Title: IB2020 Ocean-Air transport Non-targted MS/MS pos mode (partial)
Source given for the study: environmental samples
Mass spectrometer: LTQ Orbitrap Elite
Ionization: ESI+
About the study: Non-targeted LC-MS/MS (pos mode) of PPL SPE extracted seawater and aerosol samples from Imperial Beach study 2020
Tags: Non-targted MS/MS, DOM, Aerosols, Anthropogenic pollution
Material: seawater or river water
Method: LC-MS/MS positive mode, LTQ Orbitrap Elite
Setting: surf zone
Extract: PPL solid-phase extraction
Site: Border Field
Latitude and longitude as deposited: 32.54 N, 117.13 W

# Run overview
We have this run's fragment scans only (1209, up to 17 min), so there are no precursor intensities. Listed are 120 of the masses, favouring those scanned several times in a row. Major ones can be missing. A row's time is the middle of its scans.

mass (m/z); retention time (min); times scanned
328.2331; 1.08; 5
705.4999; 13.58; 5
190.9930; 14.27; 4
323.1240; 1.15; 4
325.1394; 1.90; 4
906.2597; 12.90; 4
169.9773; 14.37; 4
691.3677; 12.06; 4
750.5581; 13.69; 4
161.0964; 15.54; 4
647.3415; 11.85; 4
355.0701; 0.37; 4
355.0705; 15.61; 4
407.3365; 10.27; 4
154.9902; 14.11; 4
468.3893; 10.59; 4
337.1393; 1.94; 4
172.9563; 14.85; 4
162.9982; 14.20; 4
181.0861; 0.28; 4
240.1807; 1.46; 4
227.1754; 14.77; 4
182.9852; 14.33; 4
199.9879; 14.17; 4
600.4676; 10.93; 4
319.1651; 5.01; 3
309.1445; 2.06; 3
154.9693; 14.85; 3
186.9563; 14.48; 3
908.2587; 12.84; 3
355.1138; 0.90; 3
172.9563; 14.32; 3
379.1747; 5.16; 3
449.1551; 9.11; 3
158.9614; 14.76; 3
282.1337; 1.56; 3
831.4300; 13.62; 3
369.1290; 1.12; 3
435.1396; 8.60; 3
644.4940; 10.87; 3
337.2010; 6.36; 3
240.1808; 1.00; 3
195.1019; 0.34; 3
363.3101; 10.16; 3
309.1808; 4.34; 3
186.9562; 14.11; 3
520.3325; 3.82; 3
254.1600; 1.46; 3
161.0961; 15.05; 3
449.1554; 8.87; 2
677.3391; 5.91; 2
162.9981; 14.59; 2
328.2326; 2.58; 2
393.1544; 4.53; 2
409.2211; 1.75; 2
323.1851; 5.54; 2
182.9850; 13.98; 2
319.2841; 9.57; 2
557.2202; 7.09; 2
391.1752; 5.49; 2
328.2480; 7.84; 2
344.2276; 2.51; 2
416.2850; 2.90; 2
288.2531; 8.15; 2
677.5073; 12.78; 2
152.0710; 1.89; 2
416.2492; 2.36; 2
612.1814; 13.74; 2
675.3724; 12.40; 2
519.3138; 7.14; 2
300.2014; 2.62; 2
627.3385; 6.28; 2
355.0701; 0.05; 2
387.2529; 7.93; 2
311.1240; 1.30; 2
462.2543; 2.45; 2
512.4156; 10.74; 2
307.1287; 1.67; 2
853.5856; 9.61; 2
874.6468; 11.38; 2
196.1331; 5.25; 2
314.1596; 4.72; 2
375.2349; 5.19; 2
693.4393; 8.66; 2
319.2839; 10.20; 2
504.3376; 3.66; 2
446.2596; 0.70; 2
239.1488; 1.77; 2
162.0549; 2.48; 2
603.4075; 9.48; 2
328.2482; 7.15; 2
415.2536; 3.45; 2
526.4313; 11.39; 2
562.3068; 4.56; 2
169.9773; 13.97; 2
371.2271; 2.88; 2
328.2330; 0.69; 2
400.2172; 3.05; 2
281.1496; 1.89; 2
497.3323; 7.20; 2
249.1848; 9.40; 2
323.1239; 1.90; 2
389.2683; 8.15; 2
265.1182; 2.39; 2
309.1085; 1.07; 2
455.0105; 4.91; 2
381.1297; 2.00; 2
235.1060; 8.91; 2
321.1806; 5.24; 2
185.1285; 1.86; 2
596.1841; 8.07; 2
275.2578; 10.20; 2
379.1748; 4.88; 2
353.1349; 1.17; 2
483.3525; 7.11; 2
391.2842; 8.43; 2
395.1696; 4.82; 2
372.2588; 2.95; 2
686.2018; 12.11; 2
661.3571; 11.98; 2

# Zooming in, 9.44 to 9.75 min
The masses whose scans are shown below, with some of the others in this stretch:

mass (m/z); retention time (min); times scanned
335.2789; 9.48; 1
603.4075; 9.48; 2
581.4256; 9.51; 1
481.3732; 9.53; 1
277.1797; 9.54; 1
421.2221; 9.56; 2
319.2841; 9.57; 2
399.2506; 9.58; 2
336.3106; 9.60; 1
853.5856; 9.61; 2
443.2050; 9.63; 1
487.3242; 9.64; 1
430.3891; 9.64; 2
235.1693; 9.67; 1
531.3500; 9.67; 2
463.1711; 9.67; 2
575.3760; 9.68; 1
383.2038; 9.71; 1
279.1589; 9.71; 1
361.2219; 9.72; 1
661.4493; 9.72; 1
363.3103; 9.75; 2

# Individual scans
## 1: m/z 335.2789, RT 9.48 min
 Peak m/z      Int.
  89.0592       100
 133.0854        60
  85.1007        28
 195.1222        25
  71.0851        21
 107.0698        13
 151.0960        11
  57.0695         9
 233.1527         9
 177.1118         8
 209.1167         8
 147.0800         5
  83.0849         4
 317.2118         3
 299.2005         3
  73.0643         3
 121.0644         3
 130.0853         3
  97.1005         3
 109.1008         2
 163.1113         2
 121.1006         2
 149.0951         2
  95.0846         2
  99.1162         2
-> Ion C18H39O5+, likely [M+H]+ of C18H38O5; structure open. Estimated probability 0.95. Class: Organooxygen compounds.
Assigned peaks:
195.1222 C8H19O5+ (loss of C10H20)
151.0960 C6H15O4+ (loss of C12H24O)
107.0698 C4H11O3+
85.1007 C6H13+
71.0851 C5H11+
57.0695 C4H9+

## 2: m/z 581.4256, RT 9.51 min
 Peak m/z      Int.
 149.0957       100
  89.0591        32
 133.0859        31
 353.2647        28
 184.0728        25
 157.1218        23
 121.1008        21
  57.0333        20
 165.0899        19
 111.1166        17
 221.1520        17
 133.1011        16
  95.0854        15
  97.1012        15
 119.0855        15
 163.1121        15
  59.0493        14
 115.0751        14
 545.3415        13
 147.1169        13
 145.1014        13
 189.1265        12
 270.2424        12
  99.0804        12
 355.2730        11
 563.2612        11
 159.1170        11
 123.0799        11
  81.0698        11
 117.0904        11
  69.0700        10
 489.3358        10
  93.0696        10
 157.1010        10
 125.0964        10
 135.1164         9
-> Tentative composition C30H61O10+. This ion alone may not settle the call. Estimated probability 0.76.
Assigned peaks:
221.1520 C14H21O2+
189.1265 C13H17O+
165.0899 C10H13O2+
163.1121 C11H15O+
159.1170 C12H15+
157.1218 C9H17O2+
157.1010 C12H13+
149.0957 C10H13O+
147.1169 C11H15+
145.1014 C11H13+
135.1164 C10H15+
133.1011 C10H13+
133.0859 C6H13O3+
125.0964 C8H13O+
123.0799 C8H11O+
121.1008 C9H13+
119.0855 C9H11+
117.0904 C6H13O2+
115.0751 C6H11O2+
111.1166 C8H15+
99.0804 C6H11O+
97.1012 C7H13+
95.0854 C7H11+
93.0696 C7H9+
89.0591 C4H9O2+
81.0698 C6H9+
69.0700 C5H9+
59.0493 C3H7O+
57.0333 C3H5O+

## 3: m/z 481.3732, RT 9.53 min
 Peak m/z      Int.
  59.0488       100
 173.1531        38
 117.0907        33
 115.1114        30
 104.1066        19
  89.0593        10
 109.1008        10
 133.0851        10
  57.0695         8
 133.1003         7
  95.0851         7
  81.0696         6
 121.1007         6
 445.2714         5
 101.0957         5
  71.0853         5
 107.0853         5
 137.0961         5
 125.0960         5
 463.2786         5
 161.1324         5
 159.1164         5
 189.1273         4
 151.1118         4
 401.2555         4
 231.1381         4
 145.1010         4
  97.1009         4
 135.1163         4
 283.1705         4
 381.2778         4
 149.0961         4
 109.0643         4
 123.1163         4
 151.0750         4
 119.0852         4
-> Ion C25H53O8+, likely [M+H]+ of C25H52O8; structure open. Estimated probability 0.80. Class: Organooxygen compounds.
Assigned peaks:
231.1381 C15H19O2+
189.1273 C13H17O+
173.1531 C10H21O2+
161.1324 C12H17+
159.1164 C12H15+
151.1118 C10H15O+
151.0750 C9H11O2+
149.0961 C10H13O+
145.1010 C11H13+
137.0961 C9H13O+
135.1163 C10H15+
133.1003 C10H13+
133.0851 C6H13O3+
125.0960 C8H13O+
123.1163 C9H15+
121.1007 C9H13+
117.0907 C6H13O2+
115.1114 C7H15O+
109.1008 C8H13+
109.0643 C7H9O+
107.0853 C8H11+
101.0957 C6H13O+
97.1009 C7H13+
95.0851 C7H11+
89.0593 C4H9O2+
81.0696 C6H9+
71.0853 C5H11+
59.0488 C3H7O+
57.0695 C4H9+

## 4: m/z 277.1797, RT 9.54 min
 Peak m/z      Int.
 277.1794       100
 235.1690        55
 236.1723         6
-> Ion C17H25O3+, likely [M+H]+ of C17H24O3; structure open. Estimated probability 0.73.
Ranked candidates for C17H24O3 [M+H]+:
(3,6-ditert-butyl-2-formylphenyl) acetate, CC(=O)Oc1c(C(C)(C)C)ccc(C(C)(C)C)c1C=O, p=0.09
(2,6-ditert-butyl-4-formylphenyl) acetate, CC(=O)Oc1c(C(C)(C)C)cc(C=O)cc1C(C)(C)C, p=0.04
CC(=O)OC=C1C=C(C(C)(C)C)C(=O)C(C(C)(C)C)=C1, p=0.03
other, p=0.84
Assigned peaks:
277.1794 precursor
235.1690 C15H23O2+ (loss of C2H2O)

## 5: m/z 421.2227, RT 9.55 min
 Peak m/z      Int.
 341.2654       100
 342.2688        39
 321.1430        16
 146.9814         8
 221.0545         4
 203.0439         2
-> [M+Na]+ of C18H38O7S; a weak lead is 2-[2-(2-dodecoxyethoxy)ethoxy]ethyl hydrogen sulfate, CCCCCCCCCCCCOCCOCCOCCOS(=O)(=O)O or something close to it. Estimated probability 0.52.
Ranked candidates for C18H38O7S [M+Na]+:
2-[2-(2-dodecoxyethoxy)ethoxy]ethyl hydrogen sulfate, CCCCCCCCCCCCOCCOCCOCCOS(=O)(=O)O, p=0.42
other, p=0.58
Assigned peaks:
341.2654 C18H38NaO4+ (loss of SO3)

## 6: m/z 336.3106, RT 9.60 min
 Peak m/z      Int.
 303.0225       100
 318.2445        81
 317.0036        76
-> Tentative composition C18H42NO4+. This ion alone may not settle the call.

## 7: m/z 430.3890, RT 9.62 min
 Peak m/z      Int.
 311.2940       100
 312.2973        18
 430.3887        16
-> Tentative composition C25H52NO4+. Estimated probability 0.80.
Ranked candidates:
bis(2-hydroxyethyl)-methyl-(2-octadecanoyloxyethyl)azanium, CCCCCCCCCCCCCCCCCC(=O)OCC[N+](C)(CCO)CCO as [M]+, p=0.23
2-(2-prop-2-enoxyethoxy)ethyl octadecanoate, C=CCOCCOCCOC(=O)CCCCCCCCCCCCCCCCC as [M+NH4]+, p=0.07
other, p=0.70
Assigned peaks:
430.3887 precursor
311.2940 C20H39O2+ (loss of C5H13NO2)

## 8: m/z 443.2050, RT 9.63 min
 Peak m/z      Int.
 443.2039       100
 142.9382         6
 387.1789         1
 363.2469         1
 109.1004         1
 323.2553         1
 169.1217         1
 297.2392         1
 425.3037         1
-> Appears at about the same time as scan 5, and the two masses fit one molecule, C18H38O7S, as [M+Na]+ there and [M+2Na-H]+ here. From this scan alone: Neutral losses: SO3 to 363.2469. Low-mass fragments fit 169.1217 C10H17O2+, 109.1004 C8H13+.

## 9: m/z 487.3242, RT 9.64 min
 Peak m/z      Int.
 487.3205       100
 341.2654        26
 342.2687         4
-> [M+Na]+ of C24H48O8; a weak lead is CCCCCCCCCCCC(=O)OCCOCCOCCOCCOCCOCCO or something close to it. This ion alone may not settle the call. Estimated probability 0.53.
Assigned peaks:
487.3205 precursor
341.2654 C18H38NaO4+ (loss of C6H10O4)

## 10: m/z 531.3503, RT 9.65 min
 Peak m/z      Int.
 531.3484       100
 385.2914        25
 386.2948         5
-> Ion C26H52NaO9+, likely [M+Na]+ of C26H52O9; structure open. This ion alone may not settle the call. Estimated probability 0.86.
Assigned peaks:
531.3484 precursor
385.2914 C20H42NaO5+ (loss of C6H10O4)

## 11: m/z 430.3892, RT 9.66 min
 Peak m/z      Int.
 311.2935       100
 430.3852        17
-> Ion formula C25H52NO4+; adduct and structure open. A better scan would help confirm this. Estimated probability 0.97.
Assigned peaks:
430.3852 precursor
311.2935 C20H39O2+ (loss of C5H13NO2)

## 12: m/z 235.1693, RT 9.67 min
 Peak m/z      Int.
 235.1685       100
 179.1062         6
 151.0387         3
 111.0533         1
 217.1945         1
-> Ion C15H23O2+, likely [M+H]+ of C15H22O2; structure open. Estimated probability 0.71.
Assigned peaks:
235.1685 precursor
179.1062 C11H15O2+ (loss of C4H8)

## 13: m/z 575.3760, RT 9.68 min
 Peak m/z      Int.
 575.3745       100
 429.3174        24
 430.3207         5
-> Ion C28H56NaO10+, likely [M+Na]+ of C28H56O10; structure open. This ion alone may not settle the call. Estimated probability 0.87.
Assigned peaks:
575.3745 precursor
429.3174 C22H46NaO6+ (loss of C6H10O4)

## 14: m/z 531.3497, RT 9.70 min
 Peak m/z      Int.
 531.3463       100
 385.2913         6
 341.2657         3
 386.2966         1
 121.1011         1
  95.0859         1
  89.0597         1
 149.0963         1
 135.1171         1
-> Tentative composition C26H52NaO9+. Estimated probability 0.51.
Ranked candidates for C26H52O9 [M+Na]+:
CCCCCCCCCCCCOCCOCCOCCOCCOCCC(=O)OCC(O)CO, p=0.32
other, p=0.68
Assigned peaks:
531.3463 precursor
385.2913 C20H42NaO5+ (loss of C6H10O4)
341.2657 C18H38NaO4+ (loss of C8H14O5)
149.0963 C10H13O+
135.1171 C10H15+
121.1011 C9H13+
95.0859 C7H11+
89.0597 C4H9O2+

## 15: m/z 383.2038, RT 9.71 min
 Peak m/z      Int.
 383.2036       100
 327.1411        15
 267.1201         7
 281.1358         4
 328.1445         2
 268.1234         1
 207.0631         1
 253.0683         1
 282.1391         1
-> Likely Tributyl citrate, CCCCOC(=O)CC(O)(CC(=O)OCCCC)C(=O)OCCCC (C18H32O7, [M+Na]+). Estimated probability 0.86. Class: Carboxylic acids and derivatives.
Ranked candidates for C18H32O7 [M+Na]+:
Tributyl citrate, CCCCOC(=O)CC(O)(CC(=O)OCCCC)C(=O)OCCCC, p=0.86
tris(2-methylpropyl) 2-hydroxypropane-1,2,3-tricarboxylate, CC(C)COC(=O)CC(O)(CC(=O)OCC(C)C)C(=O)OCC(C)C, p=0.06
other, p=0.08
Assigned peaks:
383.2036 precursor
327.1411 C14H24NaO7+ (loss of C4H8)
281.1358 C13H22NaO5+ (loss of C5H10O2)
267.1201 C12H20NaO5+ (loss of C6H12O2)
253.0683 C10H14NaO6+ (loss of C8H18O)

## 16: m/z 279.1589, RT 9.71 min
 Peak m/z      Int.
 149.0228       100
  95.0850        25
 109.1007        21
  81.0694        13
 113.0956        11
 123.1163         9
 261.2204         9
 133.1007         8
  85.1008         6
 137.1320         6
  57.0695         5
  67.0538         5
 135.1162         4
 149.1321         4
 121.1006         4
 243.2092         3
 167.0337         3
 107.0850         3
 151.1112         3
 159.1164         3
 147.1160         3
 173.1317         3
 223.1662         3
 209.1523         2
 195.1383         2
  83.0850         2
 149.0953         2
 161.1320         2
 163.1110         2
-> [M+H]+ of C16H22O4. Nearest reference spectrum Dibutyl phthalate, CCCCOC(=O)c1ccccc1C(=O)OCCCC; the fit is partial, so an isomer is as likely. Class: Benzenoids / Benzene and substituted derivatives.
Assigned peaks:
167.0337 C8H7O4+ (loss of C8H16)
161.1320 C12H17+ (loss of C4H6O4)
151.1112 C10H15O+ (loss of C6H8O3)
149.0228 C8H5O3+ (loss of C8H18O)
137.1320 C10H17+ (loss of C6H6O4)
135.1162 C10H15+ (loss of C6H8O4)
133.1007 C10H13+ (loss of C6H10O4)
123.1163 C9H15+ (loss of C7H8O4)
121.1006 C9H13+ (loss of C7H10O4)
109.1007 C8H13+ (loss of C8H10O4)
95.0850 C7H11+ (loss of C9H12O4)
81.0694 C6H9+ (loss of C10H14O4)
67.0538 C5H7+

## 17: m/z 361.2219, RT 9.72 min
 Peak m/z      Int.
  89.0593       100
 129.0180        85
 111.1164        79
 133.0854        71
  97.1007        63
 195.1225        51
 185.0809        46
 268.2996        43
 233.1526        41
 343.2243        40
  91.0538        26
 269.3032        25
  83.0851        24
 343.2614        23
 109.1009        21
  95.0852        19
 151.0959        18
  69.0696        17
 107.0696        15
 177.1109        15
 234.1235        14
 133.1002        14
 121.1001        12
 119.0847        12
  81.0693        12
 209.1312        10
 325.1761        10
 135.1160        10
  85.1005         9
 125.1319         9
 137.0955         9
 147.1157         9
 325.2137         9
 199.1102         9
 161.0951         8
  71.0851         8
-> Comes out with scan 15, and together they fit one molecule, C18H32O7, as [M+Na]+ there and [M+H]+ here. So this ion is probably C18H33O7+.
Assigned peaks:
233.1526 C15H21O2+
195.1225 C8H19O5+ (loss of C10H14O2)
185.0809 C9H13O4+ (loss of C9H20O3)
177.1109 C8H17O4+ (loss of C10H16O3)
161.0951 C11H13O+
151.0959 C6H15O4+
147.1157 C11H15+
137.0955 C9H13O+
135.1160 C10H15+
133.1002 C10H13+
133.0854 C6H13O3+
129.0180 C5H5O4+
125.1319 C9H17+
121.1001 C9H13+
119.0847 C9H11+
111.1164 C8H15+
109.1009 C8H13+
107.0696 C4H11O3+
97.1007 C7H13+
95.0852 C7H11+
91.0538 C7H7+
89.0593 C4H9O2+
85.1005 C6H13+
83.0851 C6H11+
81.0693 C6H9+
71.0851 C5H11+
69.0696 C5H9+

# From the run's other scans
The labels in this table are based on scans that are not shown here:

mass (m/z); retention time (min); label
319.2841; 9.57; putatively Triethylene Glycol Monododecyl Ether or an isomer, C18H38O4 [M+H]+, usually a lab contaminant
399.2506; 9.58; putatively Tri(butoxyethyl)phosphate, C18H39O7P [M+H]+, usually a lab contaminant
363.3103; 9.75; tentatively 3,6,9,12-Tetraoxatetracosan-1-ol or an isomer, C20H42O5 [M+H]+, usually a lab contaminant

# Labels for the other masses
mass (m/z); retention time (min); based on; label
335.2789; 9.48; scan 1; probably C18H38O5 [M+H]+
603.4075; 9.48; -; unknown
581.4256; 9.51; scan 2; tentatively C30H61O10+
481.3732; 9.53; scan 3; probably C25H52O8 [M+H]+
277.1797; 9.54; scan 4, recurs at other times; probably C17H24O3 [M+H]+ (perhaps background, or a peak's tail)
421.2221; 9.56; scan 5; tentatively 2-[2-(2-dodecoxyethoxy)ethoxy]ethyl hydrogen sulfate or an isomer, C18H38O7S [M+Na]+, usually a lab contaminant
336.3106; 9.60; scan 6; tentatively C18H42NO4+, in a PEG-type series, so probably a contaminant
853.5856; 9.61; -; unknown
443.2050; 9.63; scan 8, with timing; probably [M+2Na-H]+ of the molecule that gives 421.2221 (C18H38O7S), usually a lab contaminant
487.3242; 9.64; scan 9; tentatively CCCCCCCCCCCC(=O)OCCOCCOCCOCCOCCOCCO or an isomer, C24H48O8 [M+Na]+, usually a lab contaminant
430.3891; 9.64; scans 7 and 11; tentatively C25H52NO4+
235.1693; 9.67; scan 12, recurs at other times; probably C15H22O2 [M+H]+ (perhaps background, or a peak's tail)
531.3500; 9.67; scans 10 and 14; probably C26H52O9 [M+Na]+
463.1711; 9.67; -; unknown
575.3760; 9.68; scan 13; probably C28H56O10 [M+Na]+
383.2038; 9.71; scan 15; likely Tributyl citrate, C18H32O7 [M+Na]+, usually a lab contaminant
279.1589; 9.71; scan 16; tentatively Dibutyl phthalate or an isomer, C16H22O4 [M+H]+, usually a lab contaminant
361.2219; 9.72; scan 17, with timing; probably [M+H]+ of the molecule that gives 383.2038 (likely Tributyl citrate), usually a lab contaminant
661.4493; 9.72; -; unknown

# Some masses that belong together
- At 9.56 min, 2 masses probably come from one molecule, tentatively 2-[2-(2-dodecoxyethoxy)ethoxy]ethyl hydrogen sulfate or an isomer (C18H38O7S), usually a lab contaminant: 421.2221 [M+Na]+ and 443.2050 [M+2Na-H]+.
- At 9.71 min, 2 masses probably come from one molecule, likely Tributyl citrate (C18H32O7), usually a lab contaminant: 383.2038 [M+Na]+ and 361.2219 [M+H]+.